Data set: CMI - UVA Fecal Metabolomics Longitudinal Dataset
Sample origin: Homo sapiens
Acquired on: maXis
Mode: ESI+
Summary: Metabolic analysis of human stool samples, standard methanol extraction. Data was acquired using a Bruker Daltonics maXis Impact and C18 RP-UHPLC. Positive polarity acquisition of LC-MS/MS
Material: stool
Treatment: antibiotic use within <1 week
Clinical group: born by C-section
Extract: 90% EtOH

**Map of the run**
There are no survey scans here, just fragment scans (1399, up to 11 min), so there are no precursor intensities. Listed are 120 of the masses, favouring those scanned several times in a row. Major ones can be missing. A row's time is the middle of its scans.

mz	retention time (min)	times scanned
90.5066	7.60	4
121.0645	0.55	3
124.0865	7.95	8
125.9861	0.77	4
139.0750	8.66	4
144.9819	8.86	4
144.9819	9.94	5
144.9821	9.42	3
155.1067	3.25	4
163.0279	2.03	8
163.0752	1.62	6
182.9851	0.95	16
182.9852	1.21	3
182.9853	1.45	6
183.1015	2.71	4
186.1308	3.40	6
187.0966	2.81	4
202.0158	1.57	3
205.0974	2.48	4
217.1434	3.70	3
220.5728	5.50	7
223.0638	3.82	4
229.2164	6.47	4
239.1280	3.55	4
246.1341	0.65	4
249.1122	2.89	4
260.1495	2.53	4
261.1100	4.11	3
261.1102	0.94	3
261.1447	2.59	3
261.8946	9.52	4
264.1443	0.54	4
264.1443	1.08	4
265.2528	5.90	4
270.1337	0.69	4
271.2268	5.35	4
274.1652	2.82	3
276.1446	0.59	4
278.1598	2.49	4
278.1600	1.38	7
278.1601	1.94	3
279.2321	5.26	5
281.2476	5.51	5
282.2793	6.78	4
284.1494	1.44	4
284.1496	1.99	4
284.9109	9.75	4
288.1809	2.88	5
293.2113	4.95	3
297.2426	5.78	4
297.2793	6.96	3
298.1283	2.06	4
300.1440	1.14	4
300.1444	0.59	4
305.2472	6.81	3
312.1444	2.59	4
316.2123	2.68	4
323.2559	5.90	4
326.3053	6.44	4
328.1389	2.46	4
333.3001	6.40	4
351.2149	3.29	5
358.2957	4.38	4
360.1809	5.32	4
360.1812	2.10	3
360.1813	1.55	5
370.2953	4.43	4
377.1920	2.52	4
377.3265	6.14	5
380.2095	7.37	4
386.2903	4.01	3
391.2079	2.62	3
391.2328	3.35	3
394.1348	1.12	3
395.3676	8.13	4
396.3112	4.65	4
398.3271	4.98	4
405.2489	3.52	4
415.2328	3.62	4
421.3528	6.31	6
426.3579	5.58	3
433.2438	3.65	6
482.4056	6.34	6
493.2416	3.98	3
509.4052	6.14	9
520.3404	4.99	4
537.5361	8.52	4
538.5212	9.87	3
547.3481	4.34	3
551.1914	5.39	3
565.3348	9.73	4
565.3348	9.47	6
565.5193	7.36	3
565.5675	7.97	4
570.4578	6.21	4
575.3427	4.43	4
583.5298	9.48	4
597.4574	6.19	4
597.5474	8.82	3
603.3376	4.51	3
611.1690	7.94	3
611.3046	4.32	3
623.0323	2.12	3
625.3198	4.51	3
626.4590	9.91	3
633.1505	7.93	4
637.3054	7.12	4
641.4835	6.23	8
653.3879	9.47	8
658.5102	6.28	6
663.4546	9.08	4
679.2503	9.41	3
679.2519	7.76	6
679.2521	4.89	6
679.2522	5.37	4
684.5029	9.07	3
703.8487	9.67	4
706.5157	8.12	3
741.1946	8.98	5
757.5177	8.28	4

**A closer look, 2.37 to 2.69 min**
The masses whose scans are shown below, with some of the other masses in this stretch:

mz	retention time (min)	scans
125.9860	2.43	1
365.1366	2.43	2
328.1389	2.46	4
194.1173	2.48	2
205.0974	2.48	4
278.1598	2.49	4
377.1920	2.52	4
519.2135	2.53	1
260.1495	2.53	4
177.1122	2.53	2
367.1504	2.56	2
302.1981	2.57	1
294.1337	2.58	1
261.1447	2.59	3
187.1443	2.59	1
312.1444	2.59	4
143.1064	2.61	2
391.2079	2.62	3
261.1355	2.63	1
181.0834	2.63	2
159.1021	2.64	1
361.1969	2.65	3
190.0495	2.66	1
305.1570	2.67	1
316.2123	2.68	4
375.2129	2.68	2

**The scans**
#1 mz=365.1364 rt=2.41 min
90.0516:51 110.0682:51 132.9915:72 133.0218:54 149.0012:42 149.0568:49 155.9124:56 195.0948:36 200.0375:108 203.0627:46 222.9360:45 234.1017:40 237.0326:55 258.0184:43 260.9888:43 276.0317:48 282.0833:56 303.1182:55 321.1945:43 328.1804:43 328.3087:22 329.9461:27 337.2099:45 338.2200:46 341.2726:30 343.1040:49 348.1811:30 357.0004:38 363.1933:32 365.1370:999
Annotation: Tentative composition C20H22NaO5+. This scan alone may not settle the call.

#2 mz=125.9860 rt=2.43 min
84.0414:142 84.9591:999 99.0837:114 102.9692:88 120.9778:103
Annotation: Reads as inorganic or metal-containing ion. (p = 0.65)

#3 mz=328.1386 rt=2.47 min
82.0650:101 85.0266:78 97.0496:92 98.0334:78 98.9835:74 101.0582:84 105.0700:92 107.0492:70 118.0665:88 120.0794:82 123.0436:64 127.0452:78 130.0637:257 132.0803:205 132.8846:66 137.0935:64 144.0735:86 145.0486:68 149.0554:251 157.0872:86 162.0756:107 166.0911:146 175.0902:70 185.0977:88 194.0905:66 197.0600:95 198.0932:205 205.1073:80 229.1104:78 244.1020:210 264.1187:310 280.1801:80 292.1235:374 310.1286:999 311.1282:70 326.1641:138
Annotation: Likely formula C15H21NO7 ([M+H]+, ion C15H22NO7+).

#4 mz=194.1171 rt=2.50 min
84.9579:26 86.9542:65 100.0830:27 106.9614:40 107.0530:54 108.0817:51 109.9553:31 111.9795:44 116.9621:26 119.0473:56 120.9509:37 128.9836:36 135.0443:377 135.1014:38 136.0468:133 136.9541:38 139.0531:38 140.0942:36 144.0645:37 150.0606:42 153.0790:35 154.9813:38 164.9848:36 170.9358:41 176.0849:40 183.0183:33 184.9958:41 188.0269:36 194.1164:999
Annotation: The ion is C11H16NO2+. This scan alone may not settle the call.

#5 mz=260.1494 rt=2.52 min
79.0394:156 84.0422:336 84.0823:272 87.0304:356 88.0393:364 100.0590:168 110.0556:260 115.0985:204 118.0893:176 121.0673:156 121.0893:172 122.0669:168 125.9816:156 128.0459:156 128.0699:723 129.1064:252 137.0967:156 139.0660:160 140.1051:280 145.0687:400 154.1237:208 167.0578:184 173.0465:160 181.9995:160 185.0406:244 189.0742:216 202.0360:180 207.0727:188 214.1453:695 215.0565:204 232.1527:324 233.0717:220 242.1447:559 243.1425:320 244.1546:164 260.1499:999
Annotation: Likely formula C12H21NO5 ([M+H]+, ion C12H22NO5+).

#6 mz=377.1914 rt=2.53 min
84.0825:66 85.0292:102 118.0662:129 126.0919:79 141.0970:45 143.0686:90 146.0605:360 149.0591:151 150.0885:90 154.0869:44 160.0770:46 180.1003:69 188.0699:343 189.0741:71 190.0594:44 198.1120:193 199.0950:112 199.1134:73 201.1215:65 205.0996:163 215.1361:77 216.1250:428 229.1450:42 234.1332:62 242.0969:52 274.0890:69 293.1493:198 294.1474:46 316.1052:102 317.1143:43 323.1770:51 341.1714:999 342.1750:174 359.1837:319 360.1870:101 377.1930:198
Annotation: Likely formula C16H28N2O8 ([M+H]+, ion C16H29N2O8+). (p = 0.90).
Peak formulas, by exact mass: m/z 377.1930 C16H29N2O8+ precursor; m/z 341.1714 C16H25N2O6+ (loss of 2 H2O); m/z 293.1493 C15H21N2O4+; m/z 234.1332 C10H20NO5+; m/z 216.1250 C13H16N2O+•; m/z 198.1120 C10H16NO3+; m/z 188.0699 C11H10NO2+; m/z 154.0869 C8H12NO2+; m/z 149.0591 C9H9O2+; m/z 146.0605 C9H8NO+; m/z 126.0919 C7H12NO+; m/z 85.0292 C4H5O2+

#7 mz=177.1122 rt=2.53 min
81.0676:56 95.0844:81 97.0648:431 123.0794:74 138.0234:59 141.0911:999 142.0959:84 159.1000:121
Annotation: Likely formula C8H16O4 ([M+H]+, ion C8H17O4+). This scan alone may not settle the call. (p = 0.91).
Structure candidates for C8H16O4 [M+H]+, most likely first: CC(O)C1(O)CCC(O)OC1C (in silico) (16%); 2,3-Dihydropyrenophorolic acid, CC(O)CCC(O)CCC(=O)O (3%); something else (81%)
Peak formulas, by exact mass: m/z 141.0911 C8H13O2+ (loss of 2 H2O); m/z 123.0794 C8H11O+ (loss of 3 H2O); m/z 97.0648 C6H9O+

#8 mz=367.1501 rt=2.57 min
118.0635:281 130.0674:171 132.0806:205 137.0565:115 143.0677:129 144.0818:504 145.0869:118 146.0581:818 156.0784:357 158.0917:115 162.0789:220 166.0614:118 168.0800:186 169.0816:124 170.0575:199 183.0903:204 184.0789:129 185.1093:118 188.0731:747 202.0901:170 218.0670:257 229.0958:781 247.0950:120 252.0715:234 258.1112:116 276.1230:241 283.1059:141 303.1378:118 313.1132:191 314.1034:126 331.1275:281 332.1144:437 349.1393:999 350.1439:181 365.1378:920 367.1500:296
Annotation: The ion is C17H23N2O7+. This scan alone may not settle the call.

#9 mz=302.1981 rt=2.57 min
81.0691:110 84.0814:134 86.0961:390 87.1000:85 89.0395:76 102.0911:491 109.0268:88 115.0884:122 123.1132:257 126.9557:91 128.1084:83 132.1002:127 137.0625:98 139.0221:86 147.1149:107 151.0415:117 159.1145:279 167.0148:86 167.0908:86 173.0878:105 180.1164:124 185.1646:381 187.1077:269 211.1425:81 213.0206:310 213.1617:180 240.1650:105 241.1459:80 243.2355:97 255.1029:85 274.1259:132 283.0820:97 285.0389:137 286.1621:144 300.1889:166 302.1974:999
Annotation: Small ions: 102.0911 C5H12NO+, 86.0961 C5H12N+. Often a marker: 86.0961 (leucine or isoleucine immonium); isomers are possible. No formula scored well. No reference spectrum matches.

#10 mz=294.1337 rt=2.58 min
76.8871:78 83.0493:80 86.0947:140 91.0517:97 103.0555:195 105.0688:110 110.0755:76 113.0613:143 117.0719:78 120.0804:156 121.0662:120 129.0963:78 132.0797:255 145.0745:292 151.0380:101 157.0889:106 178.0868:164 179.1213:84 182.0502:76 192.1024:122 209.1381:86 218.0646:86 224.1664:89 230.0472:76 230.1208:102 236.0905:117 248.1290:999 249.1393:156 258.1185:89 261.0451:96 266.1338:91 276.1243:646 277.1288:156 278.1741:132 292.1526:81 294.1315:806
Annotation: Mass differences fit CH2O2 to 248.1290, C6H10O5 to 132.0797. Small ions: 120.0804 C8H10N+, 83.0493 C5H7O+. Often a marker: 120.0804 (phenylalanine immonium); isomers are possible. No formula scored well. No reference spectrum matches.

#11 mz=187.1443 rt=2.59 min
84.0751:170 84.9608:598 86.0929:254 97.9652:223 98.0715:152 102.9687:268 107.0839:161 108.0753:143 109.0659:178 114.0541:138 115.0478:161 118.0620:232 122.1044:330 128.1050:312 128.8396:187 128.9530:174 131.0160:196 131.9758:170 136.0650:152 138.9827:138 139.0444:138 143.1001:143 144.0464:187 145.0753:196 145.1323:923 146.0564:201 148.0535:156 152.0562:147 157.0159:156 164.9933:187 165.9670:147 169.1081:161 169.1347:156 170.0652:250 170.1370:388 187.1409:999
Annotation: Mass differences fit H2O to 169.1347, C2H2O to 145.1323. No formula scored well. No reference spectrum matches.

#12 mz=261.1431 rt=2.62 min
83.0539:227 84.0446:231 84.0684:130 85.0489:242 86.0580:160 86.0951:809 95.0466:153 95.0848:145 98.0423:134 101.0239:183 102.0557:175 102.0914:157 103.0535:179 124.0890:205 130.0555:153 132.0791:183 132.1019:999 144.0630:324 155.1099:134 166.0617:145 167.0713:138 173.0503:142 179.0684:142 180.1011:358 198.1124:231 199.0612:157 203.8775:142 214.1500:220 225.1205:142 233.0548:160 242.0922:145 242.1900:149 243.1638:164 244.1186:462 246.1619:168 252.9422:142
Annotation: Mass differences fit 2 H2O to 225.1205. Small ions: 132.1019 C6H14NO2+, 102.0914 C5H12NO+, 84.0446 C4H6NO+. Often a marker: 84.0446 (glutamate or glutamine fragment); isomers are possible. No formula scored well. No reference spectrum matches.

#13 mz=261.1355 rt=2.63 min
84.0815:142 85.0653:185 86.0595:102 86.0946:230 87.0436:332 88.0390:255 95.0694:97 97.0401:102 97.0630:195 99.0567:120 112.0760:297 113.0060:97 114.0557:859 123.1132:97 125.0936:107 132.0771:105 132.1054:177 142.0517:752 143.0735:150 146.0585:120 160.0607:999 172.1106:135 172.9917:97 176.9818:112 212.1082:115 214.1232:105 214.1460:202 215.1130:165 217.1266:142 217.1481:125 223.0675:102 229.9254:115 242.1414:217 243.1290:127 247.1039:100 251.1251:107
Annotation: Small ions: 112.0760 C6H10NO+, 97.0401 C4H5N2O+, 88.0390 C3H6NO2+, 87.0436 C4H7O2+, 86.0595 C4H8NO+. No formula scored well. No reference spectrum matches.

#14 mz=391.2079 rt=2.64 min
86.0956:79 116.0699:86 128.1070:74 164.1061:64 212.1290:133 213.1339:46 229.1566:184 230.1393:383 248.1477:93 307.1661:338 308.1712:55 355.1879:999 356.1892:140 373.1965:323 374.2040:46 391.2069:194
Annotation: Likely formula C17H30N2O8 ([M+H]+, ion C17H31N2O8+).

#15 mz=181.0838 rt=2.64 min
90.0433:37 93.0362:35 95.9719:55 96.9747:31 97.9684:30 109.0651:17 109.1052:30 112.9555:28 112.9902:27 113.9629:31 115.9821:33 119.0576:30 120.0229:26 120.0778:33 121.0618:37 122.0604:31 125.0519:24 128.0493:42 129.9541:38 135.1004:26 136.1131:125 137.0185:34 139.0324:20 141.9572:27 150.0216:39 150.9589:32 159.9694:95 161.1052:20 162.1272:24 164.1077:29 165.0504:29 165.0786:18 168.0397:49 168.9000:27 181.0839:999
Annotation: Tentative composition C8H14NaO3+. Another ion of the same compound would help confirm this.

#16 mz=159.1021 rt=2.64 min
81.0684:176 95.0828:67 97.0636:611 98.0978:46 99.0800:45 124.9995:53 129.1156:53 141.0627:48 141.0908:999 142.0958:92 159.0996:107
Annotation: Likely formula C8H14O3 ([M+H]+, ion C8H15O3+). This scan alone may not settle the call. (p = 0.88).
Peak formulas, by exact mass: m/z 159.0996 C8H15O3+ precursor; m/z 141.0908 C8H13O2+ (loss of H2O); m/z 99.0800 C6H11O+ (loss of C2H4O2)

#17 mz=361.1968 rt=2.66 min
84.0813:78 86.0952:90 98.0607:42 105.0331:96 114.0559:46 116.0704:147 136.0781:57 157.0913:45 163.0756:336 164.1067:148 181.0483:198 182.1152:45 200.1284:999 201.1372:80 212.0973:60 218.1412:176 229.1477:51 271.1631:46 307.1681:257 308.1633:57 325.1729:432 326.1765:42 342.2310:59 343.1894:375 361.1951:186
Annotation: Likely formula C16H28N2O7 ([M+H]+, ion C16H29N2O7+). (p = 0.73). Likely class: Carboxylic acids and derivatives. This scan alone may not settle the call.
Peak formulas, by exact mass: m/z 361.1951 C16H29N2O7+ precursor; m/z 218.1412 C13H18N2O+•; m/z 200.1284 C10H18NO3+; m/z 164.1067 C10H14NO+; m/z 163.0756 C10H11O2+; m/z 116.0704 C5H10NO2+; m/z 105.0331 C7H5O+; m/z 98.0607 C5H8NO+; m/z 84.0813 C5H10N+

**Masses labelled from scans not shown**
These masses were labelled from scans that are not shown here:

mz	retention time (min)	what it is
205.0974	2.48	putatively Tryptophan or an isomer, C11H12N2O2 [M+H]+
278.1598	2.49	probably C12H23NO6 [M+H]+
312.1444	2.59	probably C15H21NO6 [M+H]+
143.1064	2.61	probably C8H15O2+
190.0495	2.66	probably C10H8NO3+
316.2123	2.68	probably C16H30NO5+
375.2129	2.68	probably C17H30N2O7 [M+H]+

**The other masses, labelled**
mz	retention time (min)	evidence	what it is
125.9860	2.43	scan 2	probably an inorganic or metal-containing ion
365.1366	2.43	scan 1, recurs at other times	tentatively C20H22NaO5+ (perhaps background, or a peak's tail)
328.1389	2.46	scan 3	probably C15H21NO7 [M+H]+
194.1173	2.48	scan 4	probably C11H16NO2+
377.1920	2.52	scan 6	probably C16H28N2O8 [M+H]+
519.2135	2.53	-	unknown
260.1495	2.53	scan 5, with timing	probably [M+H-H2O]+ of the molecule that gives 278.1598 (C12H23NO6)
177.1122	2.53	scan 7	probably C8H16O4 [M+H]+
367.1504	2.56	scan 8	probably C17H23N2O7+
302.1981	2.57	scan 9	unknown
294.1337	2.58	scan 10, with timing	probably [M+H-H2O]+ of the molecule that gives 312.1444 (C15H21NO6)
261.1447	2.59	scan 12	unknown
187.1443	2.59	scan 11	unknown
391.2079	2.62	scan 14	probably C17H30N2O8 [M+H]+
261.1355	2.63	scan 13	unknown
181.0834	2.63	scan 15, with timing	probably [M+Na]+ of the molecule that gives 159.1021 (C8H14O3)
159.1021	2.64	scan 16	probably C8H14O3 [M+H]+
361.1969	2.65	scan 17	probably C16H28N2O7 [M+H]+
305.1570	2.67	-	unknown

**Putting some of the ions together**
- At 2.49 min, 2 masses probably come from one molecule, C12H23NO6: 278.1598 [M+H]+ and 260.1495 [M+H-H2O]+.
- At 2.59 min, 2 masses probably come from one molecule, C15H21NO6: 312.1444 [M+H]+ and 294.1337 [M+H-H2O]+.
- At 2.64 min, 2 masses probably come from one molecule, C8H14O3: 159.1021 [M+H]+ and 181.0834 [M+Na]+.